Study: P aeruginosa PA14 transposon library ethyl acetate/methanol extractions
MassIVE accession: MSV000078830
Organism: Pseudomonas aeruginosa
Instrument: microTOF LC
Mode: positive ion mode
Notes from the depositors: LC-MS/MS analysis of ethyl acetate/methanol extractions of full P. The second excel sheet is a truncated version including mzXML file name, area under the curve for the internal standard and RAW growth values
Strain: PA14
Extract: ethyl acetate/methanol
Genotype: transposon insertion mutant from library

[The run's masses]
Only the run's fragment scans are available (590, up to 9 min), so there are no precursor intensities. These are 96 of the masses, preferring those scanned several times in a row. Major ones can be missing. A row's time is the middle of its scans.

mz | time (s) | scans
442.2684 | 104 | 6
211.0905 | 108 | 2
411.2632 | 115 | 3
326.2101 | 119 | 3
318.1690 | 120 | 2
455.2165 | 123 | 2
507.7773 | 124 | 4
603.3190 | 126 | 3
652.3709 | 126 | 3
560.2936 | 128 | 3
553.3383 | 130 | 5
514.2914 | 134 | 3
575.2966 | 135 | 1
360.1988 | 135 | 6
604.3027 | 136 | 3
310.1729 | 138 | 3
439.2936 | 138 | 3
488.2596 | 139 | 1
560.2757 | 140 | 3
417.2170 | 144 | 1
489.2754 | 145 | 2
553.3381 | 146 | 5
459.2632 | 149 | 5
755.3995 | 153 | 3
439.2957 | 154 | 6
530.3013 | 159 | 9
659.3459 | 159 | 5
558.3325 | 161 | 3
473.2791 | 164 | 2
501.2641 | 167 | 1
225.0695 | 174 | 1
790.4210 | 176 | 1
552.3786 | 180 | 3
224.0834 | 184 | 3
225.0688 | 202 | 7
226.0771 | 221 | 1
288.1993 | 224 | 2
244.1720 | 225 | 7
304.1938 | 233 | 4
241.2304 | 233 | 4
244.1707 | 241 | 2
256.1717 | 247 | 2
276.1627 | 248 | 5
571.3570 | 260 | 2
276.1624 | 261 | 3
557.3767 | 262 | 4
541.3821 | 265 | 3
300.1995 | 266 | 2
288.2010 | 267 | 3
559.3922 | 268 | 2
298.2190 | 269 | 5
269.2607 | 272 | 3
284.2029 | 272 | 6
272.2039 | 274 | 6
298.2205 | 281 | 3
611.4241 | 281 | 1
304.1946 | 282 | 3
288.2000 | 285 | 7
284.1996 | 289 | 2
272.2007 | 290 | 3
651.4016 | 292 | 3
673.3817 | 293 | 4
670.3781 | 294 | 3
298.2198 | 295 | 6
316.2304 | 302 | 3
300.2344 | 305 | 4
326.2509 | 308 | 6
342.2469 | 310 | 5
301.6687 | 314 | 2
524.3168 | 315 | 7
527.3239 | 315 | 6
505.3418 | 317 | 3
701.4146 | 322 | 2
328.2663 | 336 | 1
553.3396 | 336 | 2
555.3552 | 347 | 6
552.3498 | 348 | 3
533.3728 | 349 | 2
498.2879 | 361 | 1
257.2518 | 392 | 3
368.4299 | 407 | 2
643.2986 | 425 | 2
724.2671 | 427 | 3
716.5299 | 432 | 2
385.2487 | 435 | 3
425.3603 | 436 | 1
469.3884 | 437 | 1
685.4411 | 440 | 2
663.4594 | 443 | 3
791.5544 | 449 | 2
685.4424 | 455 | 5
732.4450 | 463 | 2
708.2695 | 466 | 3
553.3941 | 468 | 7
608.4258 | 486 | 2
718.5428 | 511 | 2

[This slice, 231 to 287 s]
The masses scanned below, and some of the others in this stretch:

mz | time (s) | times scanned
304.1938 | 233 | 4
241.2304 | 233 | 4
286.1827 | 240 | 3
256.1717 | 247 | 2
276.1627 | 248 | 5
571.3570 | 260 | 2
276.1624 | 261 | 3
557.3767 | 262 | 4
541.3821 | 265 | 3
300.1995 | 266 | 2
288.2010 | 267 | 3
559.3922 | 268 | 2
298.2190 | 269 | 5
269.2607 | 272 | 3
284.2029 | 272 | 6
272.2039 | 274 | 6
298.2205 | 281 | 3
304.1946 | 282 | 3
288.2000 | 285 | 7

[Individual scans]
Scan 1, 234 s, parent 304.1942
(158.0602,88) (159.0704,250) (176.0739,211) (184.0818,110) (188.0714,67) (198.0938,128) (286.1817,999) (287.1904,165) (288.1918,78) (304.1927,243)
Best ion formula, uncertain: C18H26NO3+.
Fragment ions: 304.1927 C18H26NO3+ (precursor); 286.1817 C18H24NO2+; 188.0714 C11H10NO2+; 158.0602 C10H8NO+

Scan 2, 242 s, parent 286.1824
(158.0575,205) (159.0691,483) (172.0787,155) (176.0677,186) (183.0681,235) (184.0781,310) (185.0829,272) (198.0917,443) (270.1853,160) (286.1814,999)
Likely formula C18H23NO2 ([M+H]+, ion C18H24NO2+).

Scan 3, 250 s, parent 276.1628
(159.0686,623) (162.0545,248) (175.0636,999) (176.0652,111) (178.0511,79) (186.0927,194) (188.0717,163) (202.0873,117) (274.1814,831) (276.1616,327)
Best ion formula, uncertain: C16H22NO3+. This scan alone may not settle the call.
Fragment ions: 276.1616 C16H22NO3+ (precursor); 202.0873 C12H12NO2+; 188.0717 C11H10NO2+; 186.0927 C12H12NO+; 178.0511 C9H8NO3+; 162.0545 C9H8NO2+
Candidates, with the chance of each: 2-heptyl-1,3-dihydroxyquinolin-4-one, CCCCCCCc1c(O)c(=O)c2ccccc2n1O as [M+H]+, p=10%; 1-hydroxy-2-(7-hydroxyheptyl)quinolin-1-ium-4-ol, OCCCCCCCc1cc(O)c2ccccc2[n+]1O as [M+H]+, p=8%; 3-hydroxy-2-(7-hydroxyheptyl)-1H-quinolin-4-one, OCCCCCCCc1nc2ccccc2c(O)c1O as [M+H]+ (in silico), p=8%; none of these, p=74%

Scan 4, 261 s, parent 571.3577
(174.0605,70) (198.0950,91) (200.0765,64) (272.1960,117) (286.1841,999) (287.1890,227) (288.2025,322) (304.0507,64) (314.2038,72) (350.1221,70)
Best ion formula, uncertain: C36H47N2O4+. This ion alone may not settle the call. Some main peaks are unassigned, so the spectrum may be mixed.

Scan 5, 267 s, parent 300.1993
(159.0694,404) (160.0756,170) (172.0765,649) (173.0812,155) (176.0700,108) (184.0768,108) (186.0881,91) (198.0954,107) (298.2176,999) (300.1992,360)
Likely formula C19H25NO2 ([M+H]+, ion C19H26NO2+). Likely class: Quinolines and derivatives. This scan alone may not settle the call.
Fragment ions: 300.1992 C19H26NO2+ (precursor); 184.0768 C12H10NO+; 176.0700 C10H10NO2+; 172.0765 C11H10NO+
Candidates for C19H25NO2 [M+H]+, with the chance of each: 1-hydroxy-3-methyl-2-[(E)-non-2-enyl]quinolin-4-one, CCCCCCC=CCc1c(C)c(=O)c2ccccc2n1O, p=10%; CCCCCCCCC=Cc1cc(=O)c2ccccc2n1O (in silico), p=8%; none of these, p=82%

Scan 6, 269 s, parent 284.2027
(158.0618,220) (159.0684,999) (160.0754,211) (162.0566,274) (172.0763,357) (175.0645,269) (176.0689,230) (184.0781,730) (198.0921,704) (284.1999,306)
Likely formula C19H25NO ([M+H]+, ion C19H26NO+).
Fragment ions: 284.1999 C19H26NO+ (precursor); 198.0921 C13H12NO+; 172.0763 C11H10NO+; 160.0754 C10H10NO+; 158.0618 C10H8NO+

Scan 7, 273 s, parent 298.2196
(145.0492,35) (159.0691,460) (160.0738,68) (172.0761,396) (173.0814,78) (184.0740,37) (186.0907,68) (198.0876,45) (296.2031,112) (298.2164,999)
[M+H]+ of C20H27NO; a weak lead is CCCCCCCCC=CCc1cc(=O)c2ccccc2[nH]1 or something close to it. Likely class: Quinolines and derivatives.
Fragment ions: 298.2164 C20H28NO+ (precursor); 186.0907 C12H12NO+; 172.0761 C11H10NO+

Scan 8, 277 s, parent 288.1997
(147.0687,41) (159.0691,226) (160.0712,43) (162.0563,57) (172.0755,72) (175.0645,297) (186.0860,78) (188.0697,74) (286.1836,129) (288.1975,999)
Best ion formula, uncertain: C18H26NO2+. This scan alone may not settle the call.
Fragment ions: 288.1975 C18H26NO2+ (precursor); 188.0697 C11H10NO2+; 172.0755 C11H10NO+; 162.0563 C9H8NO2+

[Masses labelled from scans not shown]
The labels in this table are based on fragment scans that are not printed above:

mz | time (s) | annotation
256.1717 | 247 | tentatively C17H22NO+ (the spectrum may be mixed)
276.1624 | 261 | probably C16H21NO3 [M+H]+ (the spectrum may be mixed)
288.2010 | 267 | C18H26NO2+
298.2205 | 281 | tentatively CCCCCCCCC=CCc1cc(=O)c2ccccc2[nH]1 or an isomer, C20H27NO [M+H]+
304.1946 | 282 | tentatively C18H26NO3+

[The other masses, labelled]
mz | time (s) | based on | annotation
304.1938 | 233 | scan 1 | tentatively C18H26NO3+
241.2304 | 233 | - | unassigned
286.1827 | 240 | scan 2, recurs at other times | probably C18H23NO2 [M+H]+ (perhaps background, or a peak's tail)
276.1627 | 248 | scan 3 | tentatively C16H22NO3+
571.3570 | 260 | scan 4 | tentatively C36H47N2O4+ (the spectrum may be mixed)
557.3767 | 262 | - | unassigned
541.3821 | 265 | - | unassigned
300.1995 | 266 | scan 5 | probably C19H25NO2 [M+H]+
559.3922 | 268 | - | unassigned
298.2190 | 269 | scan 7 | tentatively CCCCCCCCC=CCc1cc(=O)c2ccccc2[nH]1 or an isomer, C20H27NO [M+H]+
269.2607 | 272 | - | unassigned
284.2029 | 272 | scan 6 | probably C19H25NO [M+H]+
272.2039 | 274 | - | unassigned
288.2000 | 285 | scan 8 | tentatively C18H26NO2+